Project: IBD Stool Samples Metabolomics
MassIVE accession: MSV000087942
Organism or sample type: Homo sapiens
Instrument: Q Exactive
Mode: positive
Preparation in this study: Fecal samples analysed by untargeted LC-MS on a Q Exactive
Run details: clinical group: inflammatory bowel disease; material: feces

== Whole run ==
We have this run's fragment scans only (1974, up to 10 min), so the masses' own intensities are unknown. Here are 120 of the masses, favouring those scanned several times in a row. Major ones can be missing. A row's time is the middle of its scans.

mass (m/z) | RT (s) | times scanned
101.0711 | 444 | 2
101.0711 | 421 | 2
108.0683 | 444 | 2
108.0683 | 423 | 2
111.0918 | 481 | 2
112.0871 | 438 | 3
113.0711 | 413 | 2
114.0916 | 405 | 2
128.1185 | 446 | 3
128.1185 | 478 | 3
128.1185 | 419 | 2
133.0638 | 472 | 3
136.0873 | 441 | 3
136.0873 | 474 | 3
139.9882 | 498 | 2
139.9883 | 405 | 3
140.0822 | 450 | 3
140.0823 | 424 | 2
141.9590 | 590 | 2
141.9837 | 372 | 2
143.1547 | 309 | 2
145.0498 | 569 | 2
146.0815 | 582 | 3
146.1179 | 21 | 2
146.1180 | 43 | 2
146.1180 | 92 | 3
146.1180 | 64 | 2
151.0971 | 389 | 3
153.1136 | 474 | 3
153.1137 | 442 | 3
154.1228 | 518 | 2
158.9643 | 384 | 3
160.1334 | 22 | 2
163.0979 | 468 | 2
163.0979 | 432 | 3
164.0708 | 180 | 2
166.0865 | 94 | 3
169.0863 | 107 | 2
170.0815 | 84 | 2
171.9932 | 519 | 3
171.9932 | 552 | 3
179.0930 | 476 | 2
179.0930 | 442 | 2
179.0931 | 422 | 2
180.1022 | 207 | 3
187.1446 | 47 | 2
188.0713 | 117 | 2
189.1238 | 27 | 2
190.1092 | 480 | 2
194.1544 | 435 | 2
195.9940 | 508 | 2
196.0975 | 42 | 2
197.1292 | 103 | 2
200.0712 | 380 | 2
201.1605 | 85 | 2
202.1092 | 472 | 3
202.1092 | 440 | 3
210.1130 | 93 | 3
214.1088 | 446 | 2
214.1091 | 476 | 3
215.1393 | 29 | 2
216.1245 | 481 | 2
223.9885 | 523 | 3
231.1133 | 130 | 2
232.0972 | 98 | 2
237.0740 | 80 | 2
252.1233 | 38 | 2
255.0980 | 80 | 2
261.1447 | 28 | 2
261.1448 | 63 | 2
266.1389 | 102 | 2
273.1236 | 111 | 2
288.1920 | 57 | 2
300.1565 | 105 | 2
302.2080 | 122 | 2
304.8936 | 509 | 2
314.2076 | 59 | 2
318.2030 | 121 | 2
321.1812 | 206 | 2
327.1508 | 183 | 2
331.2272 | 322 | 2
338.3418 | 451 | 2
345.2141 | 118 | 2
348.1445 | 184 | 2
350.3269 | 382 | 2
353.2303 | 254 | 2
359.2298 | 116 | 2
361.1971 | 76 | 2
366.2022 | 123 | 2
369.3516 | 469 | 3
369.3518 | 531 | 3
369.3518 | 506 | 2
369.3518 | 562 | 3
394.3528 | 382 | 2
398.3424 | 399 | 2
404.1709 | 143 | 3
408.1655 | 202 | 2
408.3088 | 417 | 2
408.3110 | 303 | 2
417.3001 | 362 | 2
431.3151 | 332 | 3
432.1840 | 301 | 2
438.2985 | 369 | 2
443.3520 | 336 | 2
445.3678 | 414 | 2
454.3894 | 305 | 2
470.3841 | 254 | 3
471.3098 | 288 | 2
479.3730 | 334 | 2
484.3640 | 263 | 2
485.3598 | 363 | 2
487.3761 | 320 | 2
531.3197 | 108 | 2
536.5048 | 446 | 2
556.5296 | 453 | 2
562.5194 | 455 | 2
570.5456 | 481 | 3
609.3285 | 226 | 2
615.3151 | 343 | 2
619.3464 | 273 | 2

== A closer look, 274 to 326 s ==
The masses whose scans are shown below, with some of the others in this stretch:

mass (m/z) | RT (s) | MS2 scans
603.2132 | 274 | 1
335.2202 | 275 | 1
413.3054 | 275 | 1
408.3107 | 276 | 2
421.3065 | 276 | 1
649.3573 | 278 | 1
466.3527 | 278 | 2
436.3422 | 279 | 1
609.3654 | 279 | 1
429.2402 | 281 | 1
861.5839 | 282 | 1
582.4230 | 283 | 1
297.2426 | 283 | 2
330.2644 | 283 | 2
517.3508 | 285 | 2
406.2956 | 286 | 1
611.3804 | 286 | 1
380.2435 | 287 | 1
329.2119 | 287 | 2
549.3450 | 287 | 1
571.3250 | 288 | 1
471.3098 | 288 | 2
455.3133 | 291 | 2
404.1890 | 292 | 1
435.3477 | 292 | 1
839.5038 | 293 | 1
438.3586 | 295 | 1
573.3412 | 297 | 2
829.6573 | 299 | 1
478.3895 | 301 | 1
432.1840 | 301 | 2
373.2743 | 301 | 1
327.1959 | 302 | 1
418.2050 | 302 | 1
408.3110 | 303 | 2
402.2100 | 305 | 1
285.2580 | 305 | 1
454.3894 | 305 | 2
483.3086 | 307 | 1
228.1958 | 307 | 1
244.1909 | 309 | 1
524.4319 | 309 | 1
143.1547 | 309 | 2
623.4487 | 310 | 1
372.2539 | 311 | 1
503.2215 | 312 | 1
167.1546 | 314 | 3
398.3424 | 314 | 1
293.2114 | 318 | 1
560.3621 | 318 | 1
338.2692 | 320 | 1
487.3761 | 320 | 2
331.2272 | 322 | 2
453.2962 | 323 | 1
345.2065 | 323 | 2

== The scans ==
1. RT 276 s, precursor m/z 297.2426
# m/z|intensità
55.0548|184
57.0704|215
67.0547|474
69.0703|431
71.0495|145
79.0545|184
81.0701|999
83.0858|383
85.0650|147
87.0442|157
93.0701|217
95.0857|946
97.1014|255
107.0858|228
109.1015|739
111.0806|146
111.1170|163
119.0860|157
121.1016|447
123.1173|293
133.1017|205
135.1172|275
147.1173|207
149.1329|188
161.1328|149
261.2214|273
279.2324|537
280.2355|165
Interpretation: The ion is C18H33O3+.
Peak assignments: 279.2324 = C18H31O2+ | 261.2214 = C18H29O+ | 161.1328 = C12H17+ | 149.1329 = C11H17+ | 147.1173 = C11H15+ | 135.1172 = C10H15+ | 133.1017 = C10H13+ | 123.1173 = C9H15+ | 121.1016 = C9H13+ | 119.0860 = C9H11+ | 111.1170 = C8H15+ | 111.0806 = C7H11O+ | 109.1015 = C8H13+ | 107.0858 = C8H11+ | 97.1014 = C7H13+ | 95.0857 = C7H11+ | 93.0701 = C7H9+ | 87.0442 = C4H7O2+ | 85.0650 = C5H9O+ | 83.0858 = C6H11+ | 81.0701 = C6H9+ | 79.0545 = C6H7+ | 71.0495 = C4H7O+ | 69.0703 = C5H9+ | 67.0547 = C5H7+ | 57.0704 = C4H9+ | 55.0548 = C4H7+

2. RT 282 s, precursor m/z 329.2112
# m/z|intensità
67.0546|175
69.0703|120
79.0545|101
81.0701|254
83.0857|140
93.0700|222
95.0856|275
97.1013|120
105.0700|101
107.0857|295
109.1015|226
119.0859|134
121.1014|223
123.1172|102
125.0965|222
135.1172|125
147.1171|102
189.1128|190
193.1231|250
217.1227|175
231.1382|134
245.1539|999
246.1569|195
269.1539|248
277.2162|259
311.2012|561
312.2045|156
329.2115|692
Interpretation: The ion is C21H29O3+.
Peak assignments: 329.2115 = C21H29O3+ (precursor) | 311.2012 = C21H27O2+ | 269.1539 = C18H21O2+ | 245.1539 = C16H21O2+ | 231.1382 = C15H19O2+ | 217.1227 = C14H17O2+ | 193.1231 = C12H17O2+ | 147.1171 = C11H15+ | 135.1172 = C10H15+ | 125.0965 = C8H13O+ | 123.1172 = C9H15+ | 121.1014 = C9H13+ | 119.0859 = C9H11+ | 109.1015 = C8H13+ | 107.0857 = C8H11+ | 105.0700 = C8H9+ | 97.1013 = C7H13+ | 95.0856 = C7H11+ | 93.0700 = C7H9+ | 83.0857 = C6H11+ | 81.0701 = C6H9+ | 79.0545 = C6H7+ | 69.0703 = C5H9+ | 67.0546 = C5H7+

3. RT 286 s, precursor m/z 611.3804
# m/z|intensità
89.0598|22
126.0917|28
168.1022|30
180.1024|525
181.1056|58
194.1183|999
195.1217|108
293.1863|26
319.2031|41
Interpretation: Candidate ion formulas, none certain: C34H51N4O6+, score 0.15.

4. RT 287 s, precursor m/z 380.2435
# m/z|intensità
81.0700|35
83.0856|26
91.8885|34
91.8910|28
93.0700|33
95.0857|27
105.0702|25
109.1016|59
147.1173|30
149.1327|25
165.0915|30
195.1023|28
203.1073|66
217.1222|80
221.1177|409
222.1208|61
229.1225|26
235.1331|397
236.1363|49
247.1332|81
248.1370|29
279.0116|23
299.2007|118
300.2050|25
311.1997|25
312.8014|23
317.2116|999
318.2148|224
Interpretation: Ion C21H34NO5+, likely [M+NH4]+ of C21H30O5; structure open. Class: Prenol lipids.
Peak assignments: 317.2116 = C20H29O3+ | 299.2007 = C20H27O2+ | 247.1332 = C15H19O3+ | 235.1331 = C14H19O3+ | 221.1177 = C13H17O3+ | 217.1222 = C14H17O2+ | 203.1073 = C13H15O2+ | 109.1016 = C8H13+

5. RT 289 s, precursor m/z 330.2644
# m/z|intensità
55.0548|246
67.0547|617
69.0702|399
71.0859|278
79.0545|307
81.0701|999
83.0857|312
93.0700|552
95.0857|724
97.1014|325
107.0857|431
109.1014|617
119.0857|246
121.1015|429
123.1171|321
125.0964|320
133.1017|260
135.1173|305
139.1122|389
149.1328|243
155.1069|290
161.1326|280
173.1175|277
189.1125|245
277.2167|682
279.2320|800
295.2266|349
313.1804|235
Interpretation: The ion is C18H36NO4+.
Peak assignments: 295.2266 = C18H31O3+ | 277.2167 = C18H29O2+ | 189.1125 = C9H17O4+ | 173.1175 = C9H17O3+ | 161.1326 = C12H17+ | 155.1069 = C9H15O2+ | 149.1328 = C11H17+ | 139.1122 = C9H15O+ | 135.1173 = C10H15+ | 133.1017 = C10H13+ | 125.0964 = C8H13O+ | 123.1171 = C9H15+ | 121.1015 = C9H13+ | 119.0857 = C9H11+ | 109.1014 = C8H13+ | 107.0857 = C8H11+ | 97.1014 = C7H13+ | 95.0857 = C7H11+ | 93.0700 = C7H9+ | 83.0857 = C6H11+ | 81.0701 = C6H9+ | 79.0545 = C6H7+ | 71.0859 = C5H11+ | 69.0702 = C5H9+ | 67.0547 = C5H7+ | 55.0548 = C4H7+

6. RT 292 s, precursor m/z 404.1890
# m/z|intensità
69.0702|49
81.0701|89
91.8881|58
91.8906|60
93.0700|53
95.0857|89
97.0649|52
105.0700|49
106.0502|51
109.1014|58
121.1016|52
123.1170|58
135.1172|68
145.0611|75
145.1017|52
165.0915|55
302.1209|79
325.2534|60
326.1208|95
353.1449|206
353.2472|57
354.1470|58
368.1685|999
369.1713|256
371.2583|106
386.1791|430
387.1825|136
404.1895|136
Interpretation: Best ion formula, uncertain: C22H30NO4S+.
Peak assignments: 404.1895 = C22H30NO4S+ (precursor) | 386.1791 = C22H28NO3S+ | 368.1685 = C22H26NO2S+ | 353.1449 = C21H23NO2S+• | 326.1208 = C19H20NO2S+ | 302.1209 = C17H20NO2S+ | 165.0915 = C10H13O2+ | 145.1017 = C11H13+ | 135.1172 = C10H15+ | 123.1170 = C9H15+ | 121.1016 = C9H13+ | 109.1014 = C8H13+ | 106.0502 = C3H8NO3+ | 105.0700 = C8H9+ | 97.0649 = C6H9O+ | 95.0857 = C7H11+ | 93.0700 = C7H9+ | 81.0701 = C6H9+ | 69.0702 = C5H9+
Candidates for C22H31NO5S [M+H-H2O]+, with the chance of each: Latrunculin, CC1=CC(=O)OC2CC(CCC(C)C=CC=CCC1)OC(O)(C1CSC(=O)N1)C2 (0.21) | not listed (0.79)

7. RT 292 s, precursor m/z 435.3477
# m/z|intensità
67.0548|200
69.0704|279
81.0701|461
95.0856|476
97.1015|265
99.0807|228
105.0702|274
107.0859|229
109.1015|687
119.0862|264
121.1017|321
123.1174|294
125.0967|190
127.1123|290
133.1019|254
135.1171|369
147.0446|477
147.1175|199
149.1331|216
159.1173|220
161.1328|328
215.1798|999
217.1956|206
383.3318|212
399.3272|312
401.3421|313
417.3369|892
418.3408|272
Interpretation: The ion is C27H47O4+.
Peak assignments: 417.3369 = C27H45O3+ | 399.3272 = C27H43O2+ | 217.1956 = C16H25+ | 215.1798 = C16H23+ | 161.1328 = C12H17+ | 159.1173 = C12H15+ | 149.1331 = C11H17+ | 147.1175 = C11H15+ | 147.0446 = C9H7O2+ | 135.1171 = C10H15+ | 133.1019 = C10H13+ | 127.1123 = C8H15O+ | 125.0967 = C8H13O+ | 123.1174 = C9H15+ | 121.1017 = C9H13+ | 119.0862 = C9H11+ | 109.1015 = C8H13+ | 107.0859 = C8H11+ | 105.0702 = C8H9+ | 99.0807 = C6H11O+ | 97.1015 = C7H13+ | 95.0856 = C7H11+ | 81.0701 = C6H9+ | 69.0704 = C5H9+ | 67.0548 = C5H7+

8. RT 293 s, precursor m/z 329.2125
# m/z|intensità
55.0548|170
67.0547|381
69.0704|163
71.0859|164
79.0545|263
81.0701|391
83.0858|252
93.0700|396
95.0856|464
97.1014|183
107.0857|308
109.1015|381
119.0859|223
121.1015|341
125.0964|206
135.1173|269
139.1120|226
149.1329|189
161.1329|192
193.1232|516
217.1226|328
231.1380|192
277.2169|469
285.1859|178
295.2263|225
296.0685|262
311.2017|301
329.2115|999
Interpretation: Best ion formula, uncertain: C21H29O3+.
Peak assignments: 329.2115 = C21H29O3+ (precursor) | 311.2017 = C21H27O2+ | 285.1859 = C19H25O2+ | 231.1380 = C15H19O2+ | 217.1226 = C14H17O2+ | 193.1232 = C12H17O2+ | 161.1329 = C12H17+ | 149.1329 = C11H17+ | 139.1120 = C9H15O+ | 135.1173 = C10H15+ | 125.0964 = C8H13O+ | 121.1015 = C9H13+ | 119.0859 = C9H11+ | 109.1015 = C8H13+ | 107.0857 = C8H11+ | 97.1014 = C7H13+ | 95.0856 = C7H11+ | 93.0700 = C7H9+ | 83.0858 = C6H11+ | 81.0701 = C6H9+ | 79.0545 = C6H7+ | 71.0859 = C5H11+ | 69.0704 = C5H9+ | 67.0547 = C5H7+ | 55.0548 = C4H7+

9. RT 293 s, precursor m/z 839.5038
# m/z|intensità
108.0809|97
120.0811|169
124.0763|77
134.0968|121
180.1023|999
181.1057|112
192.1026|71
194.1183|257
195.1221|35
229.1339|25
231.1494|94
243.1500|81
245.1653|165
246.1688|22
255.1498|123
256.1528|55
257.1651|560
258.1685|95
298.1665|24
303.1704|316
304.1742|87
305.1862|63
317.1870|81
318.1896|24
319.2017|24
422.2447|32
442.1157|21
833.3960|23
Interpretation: Low-mass fragments fit 134.0968 C9H12N+, 124.0763 C7H10NO+, 120.0811 C8H10N+, 108.0809 C7H10N+.

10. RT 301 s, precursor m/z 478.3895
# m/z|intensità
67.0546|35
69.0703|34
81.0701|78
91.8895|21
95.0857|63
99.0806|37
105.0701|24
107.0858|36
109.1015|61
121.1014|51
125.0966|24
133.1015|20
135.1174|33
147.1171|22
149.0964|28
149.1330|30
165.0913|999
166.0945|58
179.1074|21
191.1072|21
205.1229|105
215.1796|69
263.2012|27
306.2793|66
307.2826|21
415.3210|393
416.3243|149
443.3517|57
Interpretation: Ion C29H52NO4+, likely [M+NH4]+ of C29H48O4; structure open. Class: Prenol lipids.
Peak assignments: 443.3517 = C29H47O3+ | 415.3210 = C27H43O3+ | 306.2793 = C20H36NO+ | 215.1796 = C16H23+ | 205.1229 = C13H17O2+ | 165.0913 = C10H13O2+ | 121.1014 = C9H13+ | 109.1015 = C8H13+ | 95.0857 = C7H11+ | 81.0701 = C6H9+
Candidates for C29H48O4 [M+NH4]+, with the chance of each: 13'-carboxy-alpha-tocopherol, Cc1c(C)c2c(c(C)c1O)CCC(C)(CCCC(C)CCCC(C)CCCC(C)C(=O)O)O2 (0.48) | not listed (0.52)

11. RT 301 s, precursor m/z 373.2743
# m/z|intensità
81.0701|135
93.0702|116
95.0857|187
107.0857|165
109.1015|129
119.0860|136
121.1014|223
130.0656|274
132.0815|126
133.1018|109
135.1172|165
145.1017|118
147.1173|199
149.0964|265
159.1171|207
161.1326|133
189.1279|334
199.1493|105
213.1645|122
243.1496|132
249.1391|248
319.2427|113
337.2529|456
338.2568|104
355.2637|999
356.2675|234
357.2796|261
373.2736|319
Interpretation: The ion is C24H37O3+.
Peak assignments: 373.2736 = C24H37O3+ (precursor) | 355.2637 = C24H35O2+ | 337.2529 = C24H33O+ | 319.2427 = C24H31+ | 213.1645 = C16H21+ | 199.1493 = C15H19+ | 189.1279 = C13H17O+ | 161.1326 = C12H17+ | 159.1171 = C12H15+ | 149.0964 = C10H13O+ | 147.1173 = C11H15+ | 145.1017 = C11H13+ | 135.1172 = C10H15+ | 133.1018 = C10H13+ | 121.1014 = C9H13+ | 119.0860 = C9H11+ | 109.1015 = C8H13+ | 107.0857 = C8H11+ | 95.0857 = C7H11+ | 93.0702 = C7H9+ | 81.0701 = C6H9+

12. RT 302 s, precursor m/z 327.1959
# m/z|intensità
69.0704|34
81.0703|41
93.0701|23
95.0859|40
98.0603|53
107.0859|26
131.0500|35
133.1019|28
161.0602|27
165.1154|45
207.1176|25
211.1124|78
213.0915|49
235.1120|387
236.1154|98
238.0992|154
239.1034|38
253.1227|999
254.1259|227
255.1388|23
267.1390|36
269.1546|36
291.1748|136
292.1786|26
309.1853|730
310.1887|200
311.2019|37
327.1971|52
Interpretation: The ion is C21H27O3+.
Peak assignments: 327.1971 = C21H27O3+ (precursor) | 309.1853 = C21H25O2+ | 291.1748 = C21H23O+ | 253.1227 = C17H17O2+ | 238.0992 = C16H14O2+• | 213.0915 = C14H13O2+ | 211.1124 = C15H15O+ | 81.0703 = C6H9+

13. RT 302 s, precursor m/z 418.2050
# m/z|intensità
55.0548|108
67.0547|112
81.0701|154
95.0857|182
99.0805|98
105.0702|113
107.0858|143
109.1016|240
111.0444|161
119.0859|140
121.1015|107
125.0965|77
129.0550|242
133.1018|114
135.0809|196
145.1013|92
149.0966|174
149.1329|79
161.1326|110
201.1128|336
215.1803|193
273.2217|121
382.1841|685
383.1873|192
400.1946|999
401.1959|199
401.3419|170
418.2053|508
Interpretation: Best ion formula, uncertain: C23H32NO4S+.
Peak assignments: 418.2053 = C23H32NO4S+ (precursor) | 400.1946 = C23H30NO3S+ | 382.1841 = C23H28NO2S+ | 273.2217 = C19H29O+ | 215.1803 = C16H23+ | 201.1128 = C10H17O4+ | 161.1326 = C12H17+ | 149.1329 = C11H17+ | 149.0966 = C10H13O+ | 145.1013 = C11H13+ | 135.0809 = C9H11O+ | 133.1018 = C10H13+ | 129.0550 = C6H9O3+ | 125.0965 = C8H13O+ | 121.1015 = C9H13+ | 119.0859 = C9H11+ | 111.0444 = C6H7O2+ | 109.1016 = C8H13+ | 107.0858 = C8H11+ | 105.0702 = C8H9+ | 99.0805 = C6H11O+ | 95.0857 = C7H11+ | 81.0701 = C6H9+ | 67.0547 = C5H7+ | 55.0548 = C4H7+
Candidates for C23H31NO4S [M+H]+, with the chance of each: CC1=CCC2C(C1)c1c(O)cc(CC#CCCCNS(C)(=O)=O)cc1OC2(C)C (0.21) | not listed (0.79)

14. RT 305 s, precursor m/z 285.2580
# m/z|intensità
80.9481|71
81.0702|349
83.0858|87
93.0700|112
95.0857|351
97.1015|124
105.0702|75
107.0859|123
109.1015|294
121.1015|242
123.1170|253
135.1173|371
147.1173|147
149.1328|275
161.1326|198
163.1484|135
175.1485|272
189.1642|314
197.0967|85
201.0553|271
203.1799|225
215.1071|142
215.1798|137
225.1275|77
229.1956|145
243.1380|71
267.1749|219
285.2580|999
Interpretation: The ion is C21H33+. Class: Steroids and steroid derivatives.
Peak assignments: 285.2580 = C21H33+ (precursor) | 229.1956 = C17H25+ | 215.1798 = C16H23+ | 203.1799 = C15H23+ | 189.1642 = C14H21+ | 175.1485 = C13H19+ | 163.1484 = C12H19+ | 161.1326 = C12H17+ | 149.1328 = C11H17+ | 147.1173 = C11H15+ | 135.1173 = C10H15+ | 123.1170 = C9H15+ | 121.1015 = C9H13+ | 109.1015 = C8H13+ | 107.0859 = C8H11+ | 105.0702 = C8H9+ | 97.1015 = C7H13+ | 95.0857 = C7H11+ | 93.0700 = C7H9+ | 83.0858 = C6H11+ | 81.0702 = C6H9+
Candidates, with the chance of each: pregnanediol, CC(O)C1CCC2C3CCC4CC(O)CCC4(C)C3CCC12C as [M+H-2H2O]+ (0.45) | 5alpha-pregnene-3beta-ol, C=CC1CCC2C3CCC4CC(O)CCC4(C)C3CCC12C as [M+H-H2O]+ (0.04) | not listed (0.51)

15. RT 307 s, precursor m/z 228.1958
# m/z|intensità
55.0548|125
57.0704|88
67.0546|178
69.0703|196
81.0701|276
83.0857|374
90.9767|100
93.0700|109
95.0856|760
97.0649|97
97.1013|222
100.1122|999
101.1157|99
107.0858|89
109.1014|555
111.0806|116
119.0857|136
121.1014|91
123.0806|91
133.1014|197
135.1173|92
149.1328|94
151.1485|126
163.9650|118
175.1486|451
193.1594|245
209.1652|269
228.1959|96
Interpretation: The ion is C13H26NO2+.
Peak assignments: 228.1959 = C13H26NO2+ (precursor) | 193.1594 = C13H21O+ | 175.1486 = C13H19+ | 151.1485 = C11H19+ | 149.1328 = C11H17+ | 135.1173 = C10H15+ | 133.1014 = C10H13+ | 123.0806 = C8H11O+ | 121.1014 = C9H13+ | 119.0857 = C9H11+ | 111.0806 = C7H11O+ | 109.1014 = C8H13+ | 107.0858 = C8H11+ | 100.1122 = C6H14N+ | 97.1013 = C7H13+ | 97.0649 = C6H9O+ | 95.0856 = C7H11+ | 93.0700 = C7H9+ | 83.0857 = C6H11+ | 81.0701 = C6H9+ | 69.0703 = C5H9+ | 67.0546 = C5H7+ | 57.0704 = C4H9+ | 55.0548 = C4H7+

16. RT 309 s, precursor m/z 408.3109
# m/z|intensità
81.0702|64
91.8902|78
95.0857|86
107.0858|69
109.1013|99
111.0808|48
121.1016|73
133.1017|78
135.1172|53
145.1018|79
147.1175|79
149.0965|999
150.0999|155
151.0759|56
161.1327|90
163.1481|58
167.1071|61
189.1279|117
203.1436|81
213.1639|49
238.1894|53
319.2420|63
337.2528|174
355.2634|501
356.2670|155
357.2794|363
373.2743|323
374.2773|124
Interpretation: Ion C24H42NO4+, likely [M+NH4]+ of C24H38O4; structure open. Class: Steroids and steroid derivatives.
Peak assignments: 373.2743 = C24H37O3+ | 355.2634 = C24H35O2+ | 337.2528 = C24H33O+ | 319.2420 = C24H31+ | 213.1639 = C16H21+ | 203.1436 = C14H19O+ | 189.1279 = C13H17O+ | 167.1071 = C10H15O2+ | 163.1481 = C12H19+ | 161.1327 = C12H17+ | 151.0759 = C9H11O2+ | 149.0965 = C10H13O+ | 147.1175 = C11H15+ | 145.1018 = C11H13+ | 135.1172 = C10H15+ | 133.1017 = C10H13+ | 121.1016 = C9H13+ | 111.0808 = C7H11O+ | 109.1013 = C8H13+ | 107.0858 = C8H11+ | 95.0857 = C7H11+ | 81.0702 = C6H9+
Candidates for C24H38O4 [M+NH4]+, with the chance of each: 3a,7k-chenodeoxy-cholic-acid, CC(CCC(=O)O)C1CCC2C3C(=O)CC4CC(O)CCC4(C)C3CCC12C (0.23) | CC(CCC(=O)O)C1CCC2C3CC(=O)C4CC(O)CCC4(C)C3CCC12C (0.10) | Apocholic acid, CC(CCC(=O)O)C1CCC2=C3CCC4CC(O)CCC4(C)C3CC(O)C21C (0.09) | not listed (0.58)

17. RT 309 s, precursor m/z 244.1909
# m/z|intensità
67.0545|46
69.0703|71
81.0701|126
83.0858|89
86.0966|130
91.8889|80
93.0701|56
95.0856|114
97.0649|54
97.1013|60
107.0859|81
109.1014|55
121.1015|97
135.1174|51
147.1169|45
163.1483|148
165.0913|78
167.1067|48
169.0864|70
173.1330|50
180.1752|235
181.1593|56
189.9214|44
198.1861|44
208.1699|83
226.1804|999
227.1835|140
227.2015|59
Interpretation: Ion C13H26NO3+, likely [M+H]+ of C13H25NO3; structure open. Class: Fatty Acyls.
Peak assignments: 226.1804 = C13H24NO2+ | 208.1699 = C13H22NO+ | 198.1861 = C12H24NO+ | 181.1593 = C12H21O+ | 180.1752 = C12H22N+ | 173.1330 = C13H17+ | 167.1067 = C10H15O2+ | 163.1483 = C12H19+ | 147.1169 = C11H15+ | 135.1174 = C10H15+ | 121.1015 = C9H13+ | 109.1014 = C8H13+ | 107.0859 = C8H11+ | 97.1013 = C7H13+ | 97.0649 = C6H9O+ | 95.0856 = C7H11+ | 93.0701 = C7H9+ | 86.0966 = C5H12N+ | 83.0858 = C6H11+ | 81.0701 = C6H9+ | 69.0703 = C5H9+ | 67.0545 = C5H7+
Candidates for C13H25NO3 [M+H]+, with the chance of each: 13-amino-13-oxotridecanoic acid, NC(=O)CCCCCCCCCCCC(=O)O (in silico) (0.21) | not listed (0.79)

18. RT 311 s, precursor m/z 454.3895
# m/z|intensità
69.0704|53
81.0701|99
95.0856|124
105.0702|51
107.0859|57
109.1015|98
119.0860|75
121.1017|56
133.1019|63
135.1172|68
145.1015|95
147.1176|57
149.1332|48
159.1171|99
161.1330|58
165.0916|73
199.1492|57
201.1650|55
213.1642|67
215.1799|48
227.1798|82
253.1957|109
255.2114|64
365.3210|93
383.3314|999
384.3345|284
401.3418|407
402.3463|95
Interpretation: 5beta-cholestane-3alpha,7alpha,12alpha,26-tetrol, CC(CO)CCCC(C)C1CCC2C3C(O)CC4CC(O)CCC4(C)C3CC(O)C12C or a close isomer (C27H48O4, [M+NH4]+). Class: Steroids and steroid derivatives.
Peak assignments: 401.3418 = C27H45O2+ | 383.3314 = C27H43O+ | 365.3210 = C27H41+ | 227.1798 = C17H23+ | 215.1799 = C16H23+ | 213.1642 = C16H21+ | 201.1650 = C15H21+ | 199.1492 = C15H19+ | 165.0916 = C10H13O2+ | 161.1330 = C12H17+ | 159.1171 = C12H15+ | 149.1332 = C11H17+ | 147.1176 = C11H15+ | 145.1015 = C11H13+ | 135.1172 = C10H15+ | 133.1019 = C10H13+ | 121.1017 = C9H13+ | 119.0860 = C9H11+ | 109.1015 = C8H13+ | 107.0859 = C8H11+ | 105.0702 = C8H9+ | 95.0856 = C7H11+ | 81.0701 = C6H9+ | 69.0704 = C5H9+
Candidates for C27H48O4 [M+NH4]+, with the chance of each: 5beta-cholestane-3alpha,7alpha,12alpha,26-tetrol, CC(CO)CCCC(C)C1CCC2C3C(O)CC4CC(O)CCC4(C)C3CC(O)C12C (0.42) | 5beta-Cholestane-3alpha,7alpha,12alpha,23-tetrol, CC(C)CC(O)CC(C)C1CCC2C3C(O)CC4CC(O)CCC4(C)C3CC(O)C12C (0.05) | Cholestane-3,7,12,25-tetrol, CC(CCCC(C)(C)O)C1CCC2C3C(O)CC4CC(O)CCC4(C)C3CC(O)C12C (0.04) | 5alpha-Cholestane-3alpha,7alpha,16alpha,26-tetrol, CC(CO)CCCC(C)C1C(O)CC2C3C(O)CC4CC(O)CCC4(C)C3CCC21C (0.04) | 5beta-cholestane-3alpha,7alpha,12alpha,24-tetrol, CC(C)C(O)CCC(C)C1CCC2C3C(O)CC4CC(O)CCC4(C)C3CC(O)C12C (0.03) | not listed (0.42)

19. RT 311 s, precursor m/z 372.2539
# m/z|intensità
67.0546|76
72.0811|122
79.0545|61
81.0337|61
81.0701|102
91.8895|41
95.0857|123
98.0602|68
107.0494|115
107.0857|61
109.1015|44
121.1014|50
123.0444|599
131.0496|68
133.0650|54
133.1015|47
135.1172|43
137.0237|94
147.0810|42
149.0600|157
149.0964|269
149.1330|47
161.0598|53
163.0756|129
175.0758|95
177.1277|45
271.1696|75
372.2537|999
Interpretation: Ion C23H34NO3+, likely [M+H]+ of C23H33NO3; structure open. Class: Phenols.
Peak assignments: 372.2537 = C23H34NO3+ (precursor) | 271.1696 = C18H23O2+ | 177.1277 = C12H17O+ | 175.0758 = C11H11O2+ | 163.0756 = C10H11O2+ | 161.0598 = C10H9O2+ | 149.1330 = C11H17+ | 149.0964 = C10H13O+ | 149.0600 = C9H9O2+ | 147.0810 = C10H11O+ | 137.0237 = C7H5O3+ | 135.1172 = C10H15+ | 133.1015 = C10H13+ | 133.0650 = C9H9O+ | 131.0496 = C9H7O+ | 123.0444 = C7H7O2+ | 121.1014 = C9H13+ | 109.1015 = C8H13+ | 107.0857 = C8H11+ | 107.0494 = C7H7O+ | 98.0602 = C5H8NO+ | 95.0857 = C7H11+ | 81.0701 = C6H9+ | 81.0337 = C5H5O+ | 79.0545 = C6H7+ | 72.0811 = C4H10N+ | 67.0546 = C5H7+
Candidates for C23H33NO3 [M+H]+, with the chance of each: CC(C)CNC(=O)C=CC=CCCCCCCC=Cc1ccc(O)c(O)c1 (in silico) (0.18) | CC(C)CNC(=O)C=CCCCCCCCC=Cc1ccc2c(c1)OCO2 (0.03) | not listed (0.79)

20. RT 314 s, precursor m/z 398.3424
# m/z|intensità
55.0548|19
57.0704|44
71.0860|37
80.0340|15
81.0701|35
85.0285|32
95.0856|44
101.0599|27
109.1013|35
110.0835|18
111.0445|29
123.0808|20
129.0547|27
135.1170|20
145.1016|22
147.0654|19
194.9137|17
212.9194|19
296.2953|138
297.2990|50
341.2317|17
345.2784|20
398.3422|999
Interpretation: Best ion formula, uncertain: C27H44NO+.
Peak assignments: 398.3422 = C27H44NO+ (precursor) | 296.2953 = C19H38NO+ | 145.1016 = C11H13+ | 135.1170 = C10H15+ | 123.0808 = C8H11O+ | 109.1013 = C8H13+ | 95.0856 = C7H11+ | 81.0701 = C6H9+ | 71.0860 = C5H11+ | 57.0704 = C4H9+ | 55.0548 = C4H7+
Candidates, with the chance of each: CC(C)CCCC(C)C1CCC2C3NC(=O)C=C4C=CCCC4(C)C3CCC12C as [M+H]+ (0.10) | CC(C)CCCC(C)C1CCC2C3CC(=NO)C4=CC=CCC4(C)C3CCC12C as [M+H]+ (0.08) | CC(C)CCCC(C)C1CCC2C3CCC4CC(=O)C(=NO)CC4(C)C3CCC12C as [M+H-H2O]+ (0.05) | not listed (0.77)

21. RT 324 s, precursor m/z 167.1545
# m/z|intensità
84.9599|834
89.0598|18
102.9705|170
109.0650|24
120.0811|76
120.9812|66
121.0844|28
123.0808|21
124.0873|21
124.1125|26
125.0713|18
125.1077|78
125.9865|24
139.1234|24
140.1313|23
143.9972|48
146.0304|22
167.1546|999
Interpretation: Best ion formula, uncertain: C10H19N2+. The call may need more than this one scan. Some main peaks are unassigned, so the spectrum may be mixed.

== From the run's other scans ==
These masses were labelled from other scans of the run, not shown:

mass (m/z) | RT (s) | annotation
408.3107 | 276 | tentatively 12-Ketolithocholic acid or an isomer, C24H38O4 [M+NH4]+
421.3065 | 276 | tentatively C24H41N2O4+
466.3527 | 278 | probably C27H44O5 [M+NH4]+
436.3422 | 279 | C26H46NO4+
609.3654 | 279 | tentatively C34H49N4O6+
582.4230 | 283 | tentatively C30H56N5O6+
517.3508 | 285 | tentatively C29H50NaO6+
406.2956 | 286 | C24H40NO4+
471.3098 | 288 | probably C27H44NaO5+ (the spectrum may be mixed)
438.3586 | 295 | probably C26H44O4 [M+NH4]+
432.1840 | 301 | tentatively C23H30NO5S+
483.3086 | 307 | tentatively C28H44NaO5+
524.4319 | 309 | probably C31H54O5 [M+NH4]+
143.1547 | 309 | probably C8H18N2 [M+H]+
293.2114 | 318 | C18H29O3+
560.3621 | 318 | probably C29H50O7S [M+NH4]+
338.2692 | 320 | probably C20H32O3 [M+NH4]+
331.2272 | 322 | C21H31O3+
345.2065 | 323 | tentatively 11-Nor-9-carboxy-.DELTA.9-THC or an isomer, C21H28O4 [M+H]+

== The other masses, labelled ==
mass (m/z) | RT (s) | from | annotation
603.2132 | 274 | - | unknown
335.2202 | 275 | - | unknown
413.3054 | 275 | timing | probably [M+H-2H2O]+ of the molecule that gives 466.3527 (C27H44O5)
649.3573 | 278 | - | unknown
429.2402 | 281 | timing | probably [M+K]+ of the molecule that gives 408.3107 (tentatively 12-Ketolithocholic acid or an isomer)
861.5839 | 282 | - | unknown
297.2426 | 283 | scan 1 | C18H33O3+
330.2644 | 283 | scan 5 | C18H36NO4+
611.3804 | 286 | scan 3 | unknown
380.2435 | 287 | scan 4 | probably C21H30O5 [M+NH4]+
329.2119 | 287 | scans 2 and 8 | C21H29O3+
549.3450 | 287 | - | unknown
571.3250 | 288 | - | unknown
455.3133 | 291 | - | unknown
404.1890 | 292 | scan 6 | tentatively C22H30NO4S+
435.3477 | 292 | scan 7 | C27H47O4+
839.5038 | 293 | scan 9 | unknown
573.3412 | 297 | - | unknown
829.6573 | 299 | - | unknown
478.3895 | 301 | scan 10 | probably C29H48O4 [M+NH4]+
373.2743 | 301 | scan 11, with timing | probably [M+H-H2O]+ of the molecule that gives 408.3110 (C24H38O4)
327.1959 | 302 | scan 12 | C21H27O3+
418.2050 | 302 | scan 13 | tentatively C23H32NO4S+
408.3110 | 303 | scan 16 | probably C24H38O4 [M+NH4]+
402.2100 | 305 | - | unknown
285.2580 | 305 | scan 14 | C21H33+
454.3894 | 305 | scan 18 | 5beta-cholestane-3alpha,7alpha,12alpha,26-tetrol or an isomer, C27H48O4 [M+NH4]+
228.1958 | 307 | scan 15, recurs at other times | C13H26NO2+ (perhaps background, or a peak's tail)
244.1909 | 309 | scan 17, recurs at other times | probably C13H25NO3 [M+H]+ (perhaps background, or a peak's tail)
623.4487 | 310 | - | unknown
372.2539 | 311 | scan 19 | probably C23H33NO3 [M+H]+
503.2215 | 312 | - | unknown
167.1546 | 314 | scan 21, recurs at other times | tentatively C10H19N2+ (the spectrum may be mixed) (perhaps background, or a peak's tail)
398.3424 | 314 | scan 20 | tentatively C27H44NO+
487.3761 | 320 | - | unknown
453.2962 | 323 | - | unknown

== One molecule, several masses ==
- At 276 s, 2 masses probably come from one molecule, tentatively 12-Ketolithocholic acid or an isomer (C24H38O4): 408.3107 [M+NH4]+ and 429.2402 [M+K]+.
- At 278 s, 2 masses probably come from one molecule, C27H44O5: 466.3527 [M+NH4]+ and 413.3054 [M+H-2H2O]+.
- At 303 s, 2 masses probably come from one molecule, C24H38O4: 408.3110 [M+NH4]+ and 373.2743 [M+H-H2O]+.